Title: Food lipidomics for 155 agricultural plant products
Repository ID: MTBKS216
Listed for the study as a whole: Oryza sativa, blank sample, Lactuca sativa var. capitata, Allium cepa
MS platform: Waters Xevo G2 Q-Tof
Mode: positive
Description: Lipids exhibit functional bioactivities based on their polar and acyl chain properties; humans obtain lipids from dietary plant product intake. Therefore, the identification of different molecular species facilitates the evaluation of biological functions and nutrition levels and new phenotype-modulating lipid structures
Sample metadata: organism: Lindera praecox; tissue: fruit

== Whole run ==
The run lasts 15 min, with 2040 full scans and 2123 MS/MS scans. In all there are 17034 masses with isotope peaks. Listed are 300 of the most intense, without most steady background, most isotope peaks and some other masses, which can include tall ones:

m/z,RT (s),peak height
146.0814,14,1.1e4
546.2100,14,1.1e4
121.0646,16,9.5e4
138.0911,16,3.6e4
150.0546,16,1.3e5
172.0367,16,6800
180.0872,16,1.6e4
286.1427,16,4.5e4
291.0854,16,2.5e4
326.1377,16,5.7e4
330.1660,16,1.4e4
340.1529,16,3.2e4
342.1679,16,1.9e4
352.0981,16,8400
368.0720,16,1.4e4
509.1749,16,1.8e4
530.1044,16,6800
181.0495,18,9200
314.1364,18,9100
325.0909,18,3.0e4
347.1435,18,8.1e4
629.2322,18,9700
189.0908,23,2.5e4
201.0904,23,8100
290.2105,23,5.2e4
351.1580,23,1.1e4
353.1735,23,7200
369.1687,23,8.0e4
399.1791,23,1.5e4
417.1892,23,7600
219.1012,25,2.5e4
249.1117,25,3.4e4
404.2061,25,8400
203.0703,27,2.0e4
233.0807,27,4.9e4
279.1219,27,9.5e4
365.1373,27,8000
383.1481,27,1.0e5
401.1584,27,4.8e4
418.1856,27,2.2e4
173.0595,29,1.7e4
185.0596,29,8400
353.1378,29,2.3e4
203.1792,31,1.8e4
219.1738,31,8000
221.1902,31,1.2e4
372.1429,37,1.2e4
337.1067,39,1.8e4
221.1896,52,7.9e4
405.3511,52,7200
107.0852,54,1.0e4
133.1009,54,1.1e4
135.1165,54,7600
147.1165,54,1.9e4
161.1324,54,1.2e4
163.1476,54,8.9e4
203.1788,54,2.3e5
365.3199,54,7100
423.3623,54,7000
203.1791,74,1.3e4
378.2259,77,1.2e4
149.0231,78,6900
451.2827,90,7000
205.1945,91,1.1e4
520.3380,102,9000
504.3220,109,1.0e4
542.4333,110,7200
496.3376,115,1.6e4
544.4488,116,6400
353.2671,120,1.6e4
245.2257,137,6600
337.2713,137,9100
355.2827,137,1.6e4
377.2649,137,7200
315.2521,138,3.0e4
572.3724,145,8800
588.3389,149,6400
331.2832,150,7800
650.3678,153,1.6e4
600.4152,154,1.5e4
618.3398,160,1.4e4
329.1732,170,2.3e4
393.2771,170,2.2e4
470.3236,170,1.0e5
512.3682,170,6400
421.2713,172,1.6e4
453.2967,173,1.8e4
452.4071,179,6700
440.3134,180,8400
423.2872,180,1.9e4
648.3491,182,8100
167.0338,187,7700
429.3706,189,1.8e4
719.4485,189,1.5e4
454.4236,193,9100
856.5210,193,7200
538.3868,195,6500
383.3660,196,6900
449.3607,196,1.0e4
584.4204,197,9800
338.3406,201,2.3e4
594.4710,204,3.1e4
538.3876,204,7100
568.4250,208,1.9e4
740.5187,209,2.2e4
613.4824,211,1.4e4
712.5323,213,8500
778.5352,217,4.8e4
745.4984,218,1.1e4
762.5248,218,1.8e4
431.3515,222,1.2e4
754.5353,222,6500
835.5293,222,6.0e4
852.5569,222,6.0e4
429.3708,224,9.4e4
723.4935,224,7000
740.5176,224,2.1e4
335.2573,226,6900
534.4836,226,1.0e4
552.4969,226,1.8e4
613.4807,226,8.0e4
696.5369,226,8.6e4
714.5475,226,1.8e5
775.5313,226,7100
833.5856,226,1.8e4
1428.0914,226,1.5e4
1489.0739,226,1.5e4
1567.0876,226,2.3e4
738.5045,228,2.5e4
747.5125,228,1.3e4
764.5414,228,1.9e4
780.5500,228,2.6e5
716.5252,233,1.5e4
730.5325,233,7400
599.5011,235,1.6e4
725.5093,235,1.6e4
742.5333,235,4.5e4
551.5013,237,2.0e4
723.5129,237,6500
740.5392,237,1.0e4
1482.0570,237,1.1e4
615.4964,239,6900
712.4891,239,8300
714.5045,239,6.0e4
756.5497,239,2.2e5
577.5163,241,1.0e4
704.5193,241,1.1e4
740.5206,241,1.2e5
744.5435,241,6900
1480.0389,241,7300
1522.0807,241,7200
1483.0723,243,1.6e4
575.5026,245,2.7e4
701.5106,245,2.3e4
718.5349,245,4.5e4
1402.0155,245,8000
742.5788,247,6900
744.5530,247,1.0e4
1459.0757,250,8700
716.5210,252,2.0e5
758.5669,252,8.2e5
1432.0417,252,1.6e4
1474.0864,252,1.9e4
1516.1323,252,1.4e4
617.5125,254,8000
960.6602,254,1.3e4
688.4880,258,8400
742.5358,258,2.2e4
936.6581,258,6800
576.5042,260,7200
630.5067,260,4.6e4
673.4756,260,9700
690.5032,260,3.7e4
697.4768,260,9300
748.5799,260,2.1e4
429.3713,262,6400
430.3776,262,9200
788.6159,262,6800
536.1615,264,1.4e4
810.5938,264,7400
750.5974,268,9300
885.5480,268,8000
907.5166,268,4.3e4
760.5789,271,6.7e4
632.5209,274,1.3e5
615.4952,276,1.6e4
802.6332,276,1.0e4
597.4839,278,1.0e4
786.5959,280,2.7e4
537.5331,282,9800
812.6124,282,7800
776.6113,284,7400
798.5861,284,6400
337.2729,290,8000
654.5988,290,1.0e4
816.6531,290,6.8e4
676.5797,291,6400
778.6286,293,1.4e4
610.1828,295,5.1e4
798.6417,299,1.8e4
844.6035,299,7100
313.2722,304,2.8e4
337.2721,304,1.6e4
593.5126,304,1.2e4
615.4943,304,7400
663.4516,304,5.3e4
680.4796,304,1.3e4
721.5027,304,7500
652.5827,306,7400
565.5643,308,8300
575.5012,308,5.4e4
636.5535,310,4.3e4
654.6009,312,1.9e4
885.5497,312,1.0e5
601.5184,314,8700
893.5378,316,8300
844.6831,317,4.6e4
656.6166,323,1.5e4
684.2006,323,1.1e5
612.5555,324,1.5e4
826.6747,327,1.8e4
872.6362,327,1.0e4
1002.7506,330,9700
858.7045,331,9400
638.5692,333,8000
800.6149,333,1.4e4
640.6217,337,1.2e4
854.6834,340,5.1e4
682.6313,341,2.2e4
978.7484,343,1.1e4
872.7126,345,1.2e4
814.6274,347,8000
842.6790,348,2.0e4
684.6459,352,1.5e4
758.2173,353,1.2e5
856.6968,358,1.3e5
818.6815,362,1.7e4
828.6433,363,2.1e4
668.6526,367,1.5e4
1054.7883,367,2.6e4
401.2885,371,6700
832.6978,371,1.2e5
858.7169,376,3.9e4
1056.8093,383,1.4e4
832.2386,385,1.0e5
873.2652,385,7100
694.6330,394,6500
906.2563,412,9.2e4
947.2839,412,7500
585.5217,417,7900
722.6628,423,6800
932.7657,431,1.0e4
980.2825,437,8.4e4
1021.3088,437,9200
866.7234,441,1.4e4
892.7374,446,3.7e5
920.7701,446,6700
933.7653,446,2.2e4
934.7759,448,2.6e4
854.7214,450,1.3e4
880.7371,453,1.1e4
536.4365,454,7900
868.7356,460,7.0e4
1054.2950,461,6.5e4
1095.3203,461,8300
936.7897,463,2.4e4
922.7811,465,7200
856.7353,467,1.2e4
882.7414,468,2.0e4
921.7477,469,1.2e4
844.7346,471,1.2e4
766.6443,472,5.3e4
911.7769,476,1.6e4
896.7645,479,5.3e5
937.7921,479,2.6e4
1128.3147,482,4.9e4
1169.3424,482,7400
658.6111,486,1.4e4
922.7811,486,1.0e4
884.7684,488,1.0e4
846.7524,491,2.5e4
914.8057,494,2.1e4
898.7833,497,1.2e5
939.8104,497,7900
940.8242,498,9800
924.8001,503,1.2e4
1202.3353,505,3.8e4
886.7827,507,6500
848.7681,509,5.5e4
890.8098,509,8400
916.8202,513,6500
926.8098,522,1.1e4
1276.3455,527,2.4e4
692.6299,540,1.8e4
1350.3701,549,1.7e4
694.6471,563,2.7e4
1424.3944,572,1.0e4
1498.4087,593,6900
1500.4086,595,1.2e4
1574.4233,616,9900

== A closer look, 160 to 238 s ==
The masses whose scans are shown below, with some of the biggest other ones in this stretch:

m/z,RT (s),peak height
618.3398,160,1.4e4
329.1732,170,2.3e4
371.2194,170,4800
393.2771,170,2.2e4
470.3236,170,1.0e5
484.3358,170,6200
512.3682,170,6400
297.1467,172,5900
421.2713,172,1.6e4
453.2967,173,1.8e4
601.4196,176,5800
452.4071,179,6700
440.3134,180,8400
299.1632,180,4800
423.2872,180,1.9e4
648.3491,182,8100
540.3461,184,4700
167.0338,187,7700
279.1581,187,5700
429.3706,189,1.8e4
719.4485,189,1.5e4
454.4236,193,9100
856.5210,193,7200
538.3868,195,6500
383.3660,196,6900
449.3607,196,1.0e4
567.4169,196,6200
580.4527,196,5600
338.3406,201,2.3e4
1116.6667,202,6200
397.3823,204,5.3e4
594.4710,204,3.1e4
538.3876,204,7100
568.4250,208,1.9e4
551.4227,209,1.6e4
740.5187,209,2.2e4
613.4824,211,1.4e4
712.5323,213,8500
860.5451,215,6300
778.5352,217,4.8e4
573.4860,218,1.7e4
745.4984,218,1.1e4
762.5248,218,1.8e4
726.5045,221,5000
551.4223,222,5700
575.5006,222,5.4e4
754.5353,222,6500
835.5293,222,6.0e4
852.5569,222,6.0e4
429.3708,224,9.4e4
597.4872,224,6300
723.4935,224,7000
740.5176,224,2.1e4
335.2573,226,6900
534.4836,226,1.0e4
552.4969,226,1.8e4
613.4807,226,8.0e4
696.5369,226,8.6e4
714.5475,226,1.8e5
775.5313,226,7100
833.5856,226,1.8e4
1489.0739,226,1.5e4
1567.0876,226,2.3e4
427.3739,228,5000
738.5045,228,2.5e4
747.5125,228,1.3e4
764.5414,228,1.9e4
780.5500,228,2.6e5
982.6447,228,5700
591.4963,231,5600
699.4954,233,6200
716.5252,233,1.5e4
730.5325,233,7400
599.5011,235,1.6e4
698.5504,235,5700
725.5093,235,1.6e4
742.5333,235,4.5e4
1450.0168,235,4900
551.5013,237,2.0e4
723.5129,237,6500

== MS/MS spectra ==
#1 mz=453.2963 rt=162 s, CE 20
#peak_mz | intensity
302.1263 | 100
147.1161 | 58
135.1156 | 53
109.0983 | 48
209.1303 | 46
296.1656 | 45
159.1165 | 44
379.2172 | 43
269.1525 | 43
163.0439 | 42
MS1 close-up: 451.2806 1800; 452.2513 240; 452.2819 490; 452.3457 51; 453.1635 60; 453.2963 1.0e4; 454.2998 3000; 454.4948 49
Ion formula C27H42NaO4+; adduct and structure open. This ion alone may not settle the call. Much of the strong signal is not assigned to this ion.

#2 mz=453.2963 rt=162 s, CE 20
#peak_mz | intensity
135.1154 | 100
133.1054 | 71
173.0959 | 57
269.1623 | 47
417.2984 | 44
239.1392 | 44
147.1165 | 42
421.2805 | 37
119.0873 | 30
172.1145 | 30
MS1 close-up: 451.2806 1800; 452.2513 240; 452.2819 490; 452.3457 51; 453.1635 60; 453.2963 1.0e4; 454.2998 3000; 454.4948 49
Ion formula C27H42NaO4+; adduct and structure open. This ion alone may not settle the call.

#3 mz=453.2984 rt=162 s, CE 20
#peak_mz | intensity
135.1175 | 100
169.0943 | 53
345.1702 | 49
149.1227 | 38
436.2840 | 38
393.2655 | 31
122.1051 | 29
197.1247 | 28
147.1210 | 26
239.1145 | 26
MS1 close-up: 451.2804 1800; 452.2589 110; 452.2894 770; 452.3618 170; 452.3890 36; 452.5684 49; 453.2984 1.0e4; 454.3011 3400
Ion formula probably C27H42NaO4+. This ion alone may not settle the call. Much of the strong signal is not assigned to this ion.

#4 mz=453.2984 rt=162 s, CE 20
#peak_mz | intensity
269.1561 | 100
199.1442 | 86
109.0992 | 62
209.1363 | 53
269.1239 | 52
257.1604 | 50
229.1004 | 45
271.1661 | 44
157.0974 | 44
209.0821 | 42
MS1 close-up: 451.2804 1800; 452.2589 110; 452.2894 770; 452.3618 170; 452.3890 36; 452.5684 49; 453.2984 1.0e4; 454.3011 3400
Ion formula probably C27H42NaO4+. This ion alone may not settle the call.

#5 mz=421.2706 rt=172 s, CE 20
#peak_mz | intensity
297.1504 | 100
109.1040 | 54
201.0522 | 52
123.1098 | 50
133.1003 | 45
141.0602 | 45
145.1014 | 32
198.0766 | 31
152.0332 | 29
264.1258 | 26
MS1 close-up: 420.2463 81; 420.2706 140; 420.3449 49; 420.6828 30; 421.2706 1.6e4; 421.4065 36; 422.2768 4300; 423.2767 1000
Ion formula probably C23H42KO4+. This ion alone may not settle the call. Much of the strong signal is not assigned to this ion.

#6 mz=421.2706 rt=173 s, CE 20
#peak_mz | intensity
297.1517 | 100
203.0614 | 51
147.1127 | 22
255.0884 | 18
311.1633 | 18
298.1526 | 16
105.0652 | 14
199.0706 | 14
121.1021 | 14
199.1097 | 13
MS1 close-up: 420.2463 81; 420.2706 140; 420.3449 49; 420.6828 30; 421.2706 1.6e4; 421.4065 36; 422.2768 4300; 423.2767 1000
Ion formula probably C23H42KO4+. This ion alone may not settle the call. Much of the strong signal is not assigned to this ion.

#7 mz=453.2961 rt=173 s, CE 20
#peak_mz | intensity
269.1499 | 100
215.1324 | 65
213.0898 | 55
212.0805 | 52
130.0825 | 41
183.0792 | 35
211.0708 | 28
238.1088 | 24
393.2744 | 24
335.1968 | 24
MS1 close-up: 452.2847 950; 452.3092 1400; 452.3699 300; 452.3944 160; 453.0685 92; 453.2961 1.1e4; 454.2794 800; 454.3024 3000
Mass differences fit C2H4O2 to 393.2744.

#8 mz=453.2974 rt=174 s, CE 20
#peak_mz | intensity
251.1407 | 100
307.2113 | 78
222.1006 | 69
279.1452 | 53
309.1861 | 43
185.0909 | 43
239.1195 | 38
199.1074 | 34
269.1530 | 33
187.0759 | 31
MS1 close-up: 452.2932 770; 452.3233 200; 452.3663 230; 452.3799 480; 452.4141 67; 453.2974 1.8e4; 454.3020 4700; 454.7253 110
No annotation.

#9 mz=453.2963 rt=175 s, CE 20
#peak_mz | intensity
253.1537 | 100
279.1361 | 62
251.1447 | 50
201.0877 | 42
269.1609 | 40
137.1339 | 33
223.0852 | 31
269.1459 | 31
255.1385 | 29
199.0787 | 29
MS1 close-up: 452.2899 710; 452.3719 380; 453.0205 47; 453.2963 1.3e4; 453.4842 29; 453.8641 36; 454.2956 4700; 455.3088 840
Fragments with one fitting formula: 137.1339 C10H17+.

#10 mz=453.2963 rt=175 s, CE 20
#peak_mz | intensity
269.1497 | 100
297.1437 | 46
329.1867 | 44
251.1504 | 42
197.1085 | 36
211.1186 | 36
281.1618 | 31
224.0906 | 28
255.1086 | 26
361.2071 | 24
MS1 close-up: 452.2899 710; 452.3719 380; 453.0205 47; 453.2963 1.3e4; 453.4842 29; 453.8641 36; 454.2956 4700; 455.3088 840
Candidate ion formulas, none certain: C24H41N2O6+ 0.09.

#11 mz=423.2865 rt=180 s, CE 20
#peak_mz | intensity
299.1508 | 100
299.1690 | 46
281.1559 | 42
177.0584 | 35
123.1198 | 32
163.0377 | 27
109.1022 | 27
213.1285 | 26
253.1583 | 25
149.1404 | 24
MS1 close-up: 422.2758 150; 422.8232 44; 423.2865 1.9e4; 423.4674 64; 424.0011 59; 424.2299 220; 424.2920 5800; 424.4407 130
Fragments with one fitting formula: 149.1404 C5H17N4O+, 109.1022 C8H13+.

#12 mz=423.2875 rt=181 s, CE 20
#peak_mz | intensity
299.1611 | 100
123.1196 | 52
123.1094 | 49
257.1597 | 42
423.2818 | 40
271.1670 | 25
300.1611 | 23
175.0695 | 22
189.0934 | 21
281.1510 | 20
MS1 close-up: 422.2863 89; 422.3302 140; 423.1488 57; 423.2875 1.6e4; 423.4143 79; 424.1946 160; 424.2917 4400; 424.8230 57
Ion formula probably C28H39O3+. Much of the strong signal is not assigned to this ion.

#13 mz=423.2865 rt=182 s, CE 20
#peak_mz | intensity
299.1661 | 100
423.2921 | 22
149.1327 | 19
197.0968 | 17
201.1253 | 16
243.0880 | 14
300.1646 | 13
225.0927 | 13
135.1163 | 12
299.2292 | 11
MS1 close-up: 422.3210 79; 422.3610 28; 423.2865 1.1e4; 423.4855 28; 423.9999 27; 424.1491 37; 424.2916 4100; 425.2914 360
Ion formula probably C28H39O3+. Estimated probability 0.57.
Annotated peaks:
135.1163 C10H15+
149.1327 C11H17+
197.0968 C14H13O+
225.0927 C15H13O2+
299.1661 C19H23O3+
423.2921 precursor

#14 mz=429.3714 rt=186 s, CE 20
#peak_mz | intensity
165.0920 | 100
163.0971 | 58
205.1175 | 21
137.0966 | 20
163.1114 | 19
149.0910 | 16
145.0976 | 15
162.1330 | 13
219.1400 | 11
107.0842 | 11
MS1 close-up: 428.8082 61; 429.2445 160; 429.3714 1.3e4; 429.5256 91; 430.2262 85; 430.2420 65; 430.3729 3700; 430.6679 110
Ion formula probably C29H49O2+. Estimated probability 0.59.
Annotated peaks:
107.0842 C8H11+
137.0966 C9H13O+
163.1114 C11H15O+
165.0920 C10H13O2+
219.1400 C14H19O2+

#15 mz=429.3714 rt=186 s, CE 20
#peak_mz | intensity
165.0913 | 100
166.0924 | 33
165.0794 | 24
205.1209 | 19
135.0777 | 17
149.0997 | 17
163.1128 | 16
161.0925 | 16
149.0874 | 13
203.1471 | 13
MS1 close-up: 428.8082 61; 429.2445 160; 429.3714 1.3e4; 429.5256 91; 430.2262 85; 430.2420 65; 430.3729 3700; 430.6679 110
Ion formula C29H49O2+; adduct and structure open. Much of the strong signal is not assigned to this ion.

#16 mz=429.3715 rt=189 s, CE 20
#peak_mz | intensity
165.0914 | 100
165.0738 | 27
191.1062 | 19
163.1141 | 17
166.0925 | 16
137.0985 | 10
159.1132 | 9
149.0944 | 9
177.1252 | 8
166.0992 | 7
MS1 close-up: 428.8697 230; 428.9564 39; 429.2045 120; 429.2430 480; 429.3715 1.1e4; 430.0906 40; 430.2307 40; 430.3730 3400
Ion formula C29H49O2+; adduct and structure open. Estimated probability 0.94.
Annotated peaks:
165.0914 C10H13O2+
191.1062 C12H15O2+

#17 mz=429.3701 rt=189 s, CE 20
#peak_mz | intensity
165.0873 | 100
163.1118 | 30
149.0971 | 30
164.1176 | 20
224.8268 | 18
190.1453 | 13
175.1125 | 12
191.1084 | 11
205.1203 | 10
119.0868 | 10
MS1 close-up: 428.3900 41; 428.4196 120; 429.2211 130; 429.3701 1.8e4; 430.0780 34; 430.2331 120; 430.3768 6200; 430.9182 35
Ion formula probably C29H49O2+. Much of the strong signal is not assigned to this ion.

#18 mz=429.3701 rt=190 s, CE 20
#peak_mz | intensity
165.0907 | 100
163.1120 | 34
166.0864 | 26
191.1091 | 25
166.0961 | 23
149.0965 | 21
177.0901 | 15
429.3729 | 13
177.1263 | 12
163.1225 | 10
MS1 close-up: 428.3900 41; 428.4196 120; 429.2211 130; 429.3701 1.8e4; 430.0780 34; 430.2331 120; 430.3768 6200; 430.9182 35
Ion formula C29H49O2+; adduct and structure open. Estimated probability 0.92.
Annotated peaks:
149.0965 C10H13O+
163.1120 C11H15O+
165.0907 C10H13O2+
177.0901 C11H13O2+
177.1263 C12H17O+
429.3729 precursor

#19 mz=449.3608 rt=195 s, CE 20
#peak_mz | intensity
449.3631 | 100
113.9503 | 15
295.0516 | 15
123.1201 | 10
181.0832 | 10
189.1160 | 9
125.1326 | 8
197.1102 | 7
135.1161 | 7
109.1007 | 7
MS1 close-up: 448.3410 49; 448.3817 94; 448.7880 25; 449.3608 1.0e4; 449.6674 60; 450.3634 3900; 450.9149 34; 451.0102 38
Fragments with one fitting formula: 125.1326 C9H17+.

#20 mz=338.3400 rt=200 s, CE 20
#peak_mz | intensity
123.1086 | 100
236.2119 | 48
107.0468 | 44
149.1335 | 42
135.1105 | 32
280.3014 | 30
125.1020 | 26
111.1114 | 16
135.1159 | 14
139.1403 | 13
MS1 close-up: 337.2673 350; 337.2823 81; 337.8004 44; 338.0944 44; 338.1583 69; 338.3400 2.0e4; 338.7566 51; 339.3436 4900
Ion formula C22H44NO+; adduct and structure open. A better scan would help confirm this. Much of the strong signal is not assigned to this ion.

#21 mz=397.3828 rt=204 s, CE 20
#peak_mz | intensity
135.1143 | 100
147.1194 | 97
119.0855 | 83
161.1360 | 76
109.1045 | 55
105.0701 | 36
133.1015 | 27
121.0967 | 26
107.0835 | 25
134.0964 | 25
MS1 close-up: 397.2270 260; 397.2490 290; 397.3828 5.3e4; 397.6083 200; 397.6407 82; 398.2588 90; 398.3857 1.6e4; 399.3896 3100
Ion formula C29H49+; adduct and structure open. Possibly formed in the source. Much of the strong signal is not assigned to this ion.

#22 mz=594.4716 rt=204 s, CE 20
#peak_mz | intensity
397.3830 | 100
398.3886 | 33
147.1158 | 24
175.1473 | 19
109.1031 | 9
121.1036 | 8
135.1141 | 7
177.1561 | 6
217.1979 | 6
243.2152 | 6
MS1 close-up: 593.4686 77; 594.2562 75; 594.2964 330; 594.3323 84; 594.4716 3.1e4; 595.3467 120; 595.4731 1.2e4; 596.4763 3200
Tentatively Daucosterol, CCC(CCC(C)C1CCC2C3CC=C4CC(OC5OC(CO)C(O)C(O)C5O)CCC4(C)C3CCC12C)C(C)C or a related isomer (C35H60O6, [M+NH4]+). Estimated probability 0.54.
Chance of each structure for C35H60O6 [M+NH4]+:
Daucosterol, CCC(CCC(C)C1CCC2C3CC=C4CC(OC5OC(CO)C(O)C(O)C5O)CCC4(C)C3CCC12C)C(C)C (35%)
none of these (65%)
Annotated peaks:
147.1158 C11H15+
175.1473 C13H19+
397.3830 C29H49+

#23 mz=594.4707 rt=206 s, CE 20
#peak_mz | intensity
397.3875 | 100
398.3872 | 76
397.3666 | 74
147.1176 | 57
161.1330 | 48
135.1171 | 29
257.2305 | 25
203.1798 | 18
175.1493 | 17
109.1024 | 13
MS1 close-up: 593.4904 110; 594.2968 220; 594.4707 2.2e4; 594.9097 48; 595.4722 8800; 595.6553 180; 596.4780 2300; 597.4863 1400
Ion formula C35H64NO6+; adduct and structure open. Estimated probability 1.00.
Annotated peaks:
109.1024 C8H13+
135.1171 C10H15+
147.1176 C11H15+
161.1330 C12H17+
175.1493 C13H19+
203.1798 C15H23+
397.3666 C25H49O3+

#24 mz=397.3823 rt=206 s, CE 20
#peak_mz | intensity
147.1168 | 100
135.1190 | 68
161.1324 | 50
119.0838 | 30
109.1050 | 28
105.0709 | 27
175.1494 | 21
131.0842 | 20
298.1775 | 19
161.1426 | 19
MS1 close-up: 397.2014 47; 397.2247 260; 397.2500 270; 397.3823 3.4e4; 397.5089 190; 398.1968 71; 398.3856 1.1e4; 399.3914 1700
Comes out with scan 22, which has this ion among its fragments, so it may be a piece broken off in the ion source. Without that clue: Ion formula C29H49+; adduct and structure open. Possibly formed in the source. Estimated probability 0.97.
Annotated peaks:
105.0709 C8H9+
131.0842 C10H11+
147.1168 C11H15+
161.1324 C12H17+
175.1494 C13H19+

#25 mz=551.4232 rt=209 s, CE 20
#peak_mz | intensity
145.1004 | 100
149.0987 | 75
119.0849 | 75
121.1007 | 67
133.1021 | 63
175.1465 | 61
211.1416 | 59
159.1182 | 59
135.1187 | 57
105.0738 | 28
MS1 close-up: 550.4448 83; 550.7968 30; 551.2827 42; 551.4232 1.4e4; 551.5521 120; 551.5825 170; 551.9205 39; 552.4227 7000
Ion formula probably C40H55O+. A better scan would help confirm this. Much of the strong signal is not assigned to this ion.

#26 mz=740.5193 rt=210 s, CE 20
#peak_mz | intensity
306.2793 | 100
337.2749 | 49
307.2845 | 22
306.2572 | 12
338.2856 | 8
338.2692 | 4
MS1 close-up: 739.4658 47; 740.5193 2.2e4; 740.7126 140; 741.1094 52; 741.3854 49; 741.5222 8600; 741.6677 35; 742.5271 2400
Likely LNAPE 18:2/N-18:2, CCCCCC=CCC=CCCCCCCCC(=O)NCCOP(=O)(O)OCC(O)COC(=O)CCCCCCCC=CCC=CCCCCC or a close isomer (C41H74NO8P, [M+H]+). Estimated probability 0.72.
Annotated peaks:
306.2793 C20H36NO+
337.2749 C21H37O3+
338.2692 C20H36NO3+
338.2856 C24H36N+

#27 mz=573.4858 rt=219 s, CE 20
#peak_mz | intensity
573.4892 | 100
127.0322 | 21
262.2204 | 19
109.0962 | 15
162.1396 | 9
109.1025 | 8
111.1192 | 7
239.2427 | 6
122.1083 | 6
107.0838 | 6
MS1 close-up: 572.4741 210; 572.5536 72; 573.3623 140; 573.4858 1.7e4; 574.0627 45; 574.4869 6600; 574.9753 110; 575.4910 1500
Ion formula probably C37H65O4+. A better scan would help confirm this.

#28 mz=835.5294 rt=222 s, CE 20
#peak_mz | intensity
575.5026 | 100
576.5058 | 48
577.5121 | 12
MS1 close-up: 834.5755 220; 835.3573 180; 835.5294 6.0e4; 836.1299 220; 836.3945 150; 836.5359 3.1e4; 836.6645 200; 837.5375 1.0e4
A weak lead: PI 34:2, C43H79O13P, [M+H]+. Estimated probability 0.64.
Annotated peaks:
575.5026 C37H67O4+

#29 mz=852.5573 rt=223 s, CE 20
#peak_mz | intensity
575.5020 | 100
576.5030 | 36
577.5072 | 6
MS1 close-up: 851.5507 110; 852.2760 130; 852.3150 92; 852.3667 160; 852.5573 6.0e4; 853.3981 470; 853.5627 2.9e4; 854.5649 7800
Elutes with scan 28, and the two masses fit one molecule, C43H79O13P, as [M+H]+ there and [M+NH4]+ here. phosphatidylinositol; PI 34:2; C43H79O13P; [M+NH4]+.
Annotated peaks:
575.5020 C37H67O4+

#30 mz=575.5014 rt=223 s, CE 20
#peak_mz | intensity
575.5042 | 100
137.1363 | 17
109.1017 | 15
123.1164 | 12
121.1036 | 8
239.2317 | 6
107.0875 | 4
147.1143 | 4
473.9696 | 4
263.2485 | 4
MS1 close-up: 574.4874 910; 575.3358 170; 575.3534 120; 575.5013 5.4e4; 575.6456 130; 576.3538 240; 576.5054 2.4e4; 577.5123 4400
Elutes with scan 29, whose fragments include this mass, so it may be a piece formed before the scan. Without that clue: Ion formula probably C37H67O4+. A better scan would help confirm this.

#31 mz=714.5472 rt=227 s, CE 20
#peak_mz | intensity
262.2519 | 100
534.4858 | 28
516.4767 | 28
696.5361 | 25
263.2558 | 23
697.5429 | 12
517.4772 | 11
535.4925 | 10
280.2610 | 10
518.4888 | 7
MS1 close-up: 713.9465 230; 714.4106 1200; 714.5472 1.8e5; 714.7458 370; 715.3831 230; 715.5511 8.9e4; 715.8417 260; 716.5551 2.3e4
A weak lead: HexCer 34:2;O3, C40H75NO9, [M+H]+. Estimated probability 0.53.
Annotated peaks:
262.2519 C18H32N+
280.2610 C18H34NO+
516.4767 C34H62NO2+
518.4888 C34H64NO2+
534.4858 C34H64NO3+
535.4925 C38H63O+
696.5361 C40H74NO8+

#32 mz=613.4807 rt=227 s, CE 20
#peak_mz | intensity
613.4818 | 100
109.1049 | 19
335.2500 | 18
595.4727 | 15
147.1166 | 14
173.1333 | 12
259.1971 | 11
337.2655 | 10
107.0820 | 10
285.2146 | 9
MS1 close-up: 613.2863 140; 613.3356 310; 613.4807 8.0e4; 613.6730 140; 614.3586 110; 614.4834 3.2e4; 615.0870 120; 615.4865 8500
Ion formula C39H65O5+; adduct and structure open. A better scan would help confirm this.

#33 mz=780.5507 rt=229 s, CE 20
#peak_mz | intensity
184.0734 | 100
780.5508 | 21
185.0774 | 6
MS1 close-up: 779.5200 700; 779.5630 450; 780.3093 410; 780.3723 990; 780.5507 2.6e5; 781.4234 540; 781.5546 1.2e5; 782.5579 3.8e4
Probably PC 36:5, C44H78NO8P, as [M+H]+. A better scan would help confirm this. Estimated probability 0.85.
Annotated peaks:
184.0734 C5H15NO4P+
780.5508 precursor

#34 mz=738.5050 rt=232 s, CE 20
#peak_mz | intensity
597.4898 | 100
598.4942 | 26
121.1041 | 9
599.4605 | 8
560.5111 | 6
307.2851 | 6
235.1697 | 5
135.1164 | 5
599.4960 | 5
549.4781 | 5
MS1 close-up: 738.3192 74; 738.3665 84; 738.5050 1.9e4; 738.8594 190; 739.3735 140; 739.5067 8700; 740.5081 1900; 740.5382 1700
Level 3: PE 36:5 | C41H72NO8P | [M+H]+.
Annotated peaks:
135.1164 C10H15+
235.1697 C15H23O2+
597.4898 C39H65O4+

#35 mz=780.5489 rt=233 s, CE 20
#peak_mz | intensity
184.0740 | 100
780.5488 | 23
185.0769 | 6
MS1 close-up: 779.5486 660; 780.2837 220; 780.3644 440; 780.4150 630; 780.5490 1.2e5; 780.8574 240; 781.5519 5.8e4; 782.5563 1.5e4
PC 36:5, C44H78NO8P, [M+H]+; phosphatidylcholine by its class-specific fragments. Only the total of carbons and double bonds is known.

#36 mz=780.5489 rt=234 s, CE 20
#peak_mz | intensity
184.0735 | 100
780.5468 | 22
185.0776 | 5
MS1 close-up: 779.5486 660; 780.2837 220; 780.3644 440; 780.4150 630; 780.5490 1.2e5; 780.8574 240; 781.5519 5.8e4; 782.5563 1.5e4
Likely formula C44H78NO8P ([M+H]+, ion C44H79NO8P+). Estimated probability 1.00. Likely class: Glycerophospholipids.
Annotated peaks:
184.0735 C5H15NO4P+
780.5468 precursor

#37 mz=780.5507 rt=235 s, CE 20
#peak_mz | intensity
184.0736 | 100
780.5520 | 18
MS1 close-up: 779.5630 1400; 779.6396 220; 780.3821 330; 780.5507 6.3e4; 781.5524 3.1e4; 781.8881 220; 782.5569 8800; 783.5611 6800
Likely formula C44H78NO8P ([M+H]+, ion C44H79NO8P+). Estimated probability 1.00.
Annotated peaks:
184.0736 C5H15NO4P+
780.5520 precursor

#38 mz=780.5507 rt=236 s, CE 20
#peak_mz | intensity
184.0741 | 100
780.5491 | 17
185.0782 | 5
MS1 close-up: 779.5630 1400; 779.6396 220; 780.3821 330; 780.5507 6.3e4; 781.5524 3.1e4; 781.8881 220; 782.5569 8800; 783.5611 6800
Likely formula C44H78NO8P ([M+H]+, ion C44H79NO8P+). Estimated probability 0.97.

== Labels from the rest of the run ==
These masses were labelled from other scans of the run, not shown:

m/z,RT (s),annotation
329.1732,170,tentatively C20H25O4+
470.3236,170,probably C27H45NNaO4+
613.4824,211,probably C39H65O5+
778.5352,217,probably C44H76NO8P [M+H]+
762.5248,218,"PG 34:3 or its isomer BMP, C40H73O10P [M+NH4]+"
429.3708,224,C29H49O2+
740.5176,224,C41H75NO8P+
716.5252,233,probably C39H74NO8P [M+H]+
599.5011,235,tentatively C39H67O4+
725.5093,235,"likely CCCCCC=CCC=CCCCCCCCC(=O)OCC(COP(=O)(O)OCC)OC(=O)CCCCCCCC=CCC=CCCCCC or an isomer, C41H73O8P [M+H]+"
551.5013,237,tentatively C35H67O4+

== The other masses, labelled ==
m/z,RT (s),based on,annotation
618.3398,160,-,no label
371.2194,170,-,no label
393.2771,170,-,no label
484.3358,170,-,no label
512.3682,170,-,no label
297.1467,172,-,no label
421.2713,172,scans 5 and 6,tentatively C23H42KO4+ (the spectrum may be mixed)
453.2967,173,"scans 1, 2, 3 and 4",probably C27H42NaO4+ (the spectrum may be mixed)
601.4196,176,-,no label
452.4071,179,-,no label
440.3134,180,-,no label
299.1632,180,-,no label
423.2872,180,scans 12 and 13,tentatively C28H39O3+ (the spectrum may be mixed)
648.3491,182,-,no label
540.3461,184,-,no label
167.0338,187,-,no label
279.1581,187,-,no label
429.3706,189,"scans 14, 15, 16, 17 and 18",tentatively C29H49O2+
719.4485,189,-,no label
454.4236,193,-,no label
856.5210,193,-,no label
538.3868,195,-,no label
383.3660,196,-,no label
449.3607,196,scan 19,no label
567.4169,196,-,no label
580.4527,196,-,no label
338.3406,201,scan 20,probably C22H44NO+ (the spectrum may be mixed)
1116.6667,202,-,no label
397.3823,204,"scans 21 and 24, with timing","C29H49+, probably an in-source fragment of the molecule that gives 594.4710 (tentatively Daucosterol or an isomer)"
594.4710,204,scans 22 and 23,"tentatively Daucosterol or an isomer, C35H60O6 [M+NH4]+"
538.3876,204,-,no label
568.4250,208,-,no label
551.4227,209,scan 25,tentatively C40H55O+ (the spectrum may be mixed)
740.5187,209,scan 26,"likely LNAPE 18:2/N-18:2 or an isomer, C41H74NO8P [M+H]+"
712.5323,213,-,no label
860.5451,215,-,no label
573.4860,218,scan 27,tentatively C37H65O4+
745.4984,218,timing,probably [M+H]+ of the molecule that gives 762.5248 (PG 34:3 or its isomer BMP)
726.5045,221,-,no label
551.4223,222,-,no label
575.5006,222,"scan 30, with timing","C37H67O4+, probably an in-source fragment of the molecule that gives 852.5569 (PI 34:2)"
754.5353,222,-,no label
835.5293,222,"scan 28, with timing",probably [M+H]+ of the molecule that gives 852.5569 (PI 34:2)
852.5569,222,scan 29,"PI 34:2, C43H79O13P [M+NH4]+"
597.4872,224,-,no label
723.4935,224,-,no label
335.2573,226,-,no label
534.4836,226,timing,probably an in-source fragment of the molecule that gives 714.5475 (tentatively HexCer 34:2;O3)
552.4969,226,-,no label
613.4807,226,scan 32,probably C39H65O5+
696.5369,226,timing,probably [M+H-H2O]+ of the molecule that gives 714.5475 (tentatively HexCer 34:2;O3)
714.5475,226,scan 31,"tentatively HexCer 34:2;O3, C40H75NO9 [M+H]+"
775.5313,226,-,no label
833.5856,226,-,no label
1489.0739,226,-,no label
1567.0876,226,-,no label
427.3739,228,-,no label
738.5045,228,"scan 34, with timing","PE 36:5, C41H72NO8P [M+H]+, though it may just be [M+Na]+ of the molecule that gives 716.5252 (C39H74NO8P)"
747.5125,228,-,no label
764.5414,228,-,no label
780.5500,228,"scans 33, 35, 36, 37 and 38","likely PC 36:5, C44H78NO8P [M+H]+"
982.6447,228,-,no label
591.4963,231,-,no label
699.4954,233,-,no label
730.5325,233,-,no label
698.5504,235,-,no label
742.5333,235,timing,probably [M+NH4]+ of the molecule that gives 725.5093 (C41H73O8P)
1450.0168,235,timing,probably [2M+H]+ of the molecule that gives 725.5093 (C41H73O8P)
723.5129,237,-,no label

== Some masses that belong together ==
- At 204 s, 2 masses probably come from one molecule, tentatively Daucosterol or an isomer (C35H60O6): 594.4710 [M+NH4]+ and 397.3823 fragment.
- At 218 s, 2 masses probably come from one molecule, PG 34:3 or its isomer BMP (C40H73O10P): 762.5248 [M+NH4]+ and 745.4984 [M+H]+.
- At 222 s, 3 masses probably come from one molecule, PI 34:2 (C43H79O13P): 852.5569 [M+NH4]+, 835.5293 [M+H]+ and 575.5006 fragment.
- At 226 s, 3 masses probably come from one molecule, tentatively HexCer 34:2;O3 (C40H75NO9): 714.5475 [M+H]+, 696.5369 [M+H-H2O]+ and 534.4836 fragment.
- At 235 s, 3 masses probably come from one molecule, likely CCCCCC=CCC=CCCCCCCCC(=O)OCC(COP(=O)(O)OCC)OC(=O)CCCCCCCC=CCC=CCCCCC or an isomer (C41H73O8P): 725.5093 [M+H]+, 742.5333 [M+NH4]+ and 1450.0168 [2M+H]+.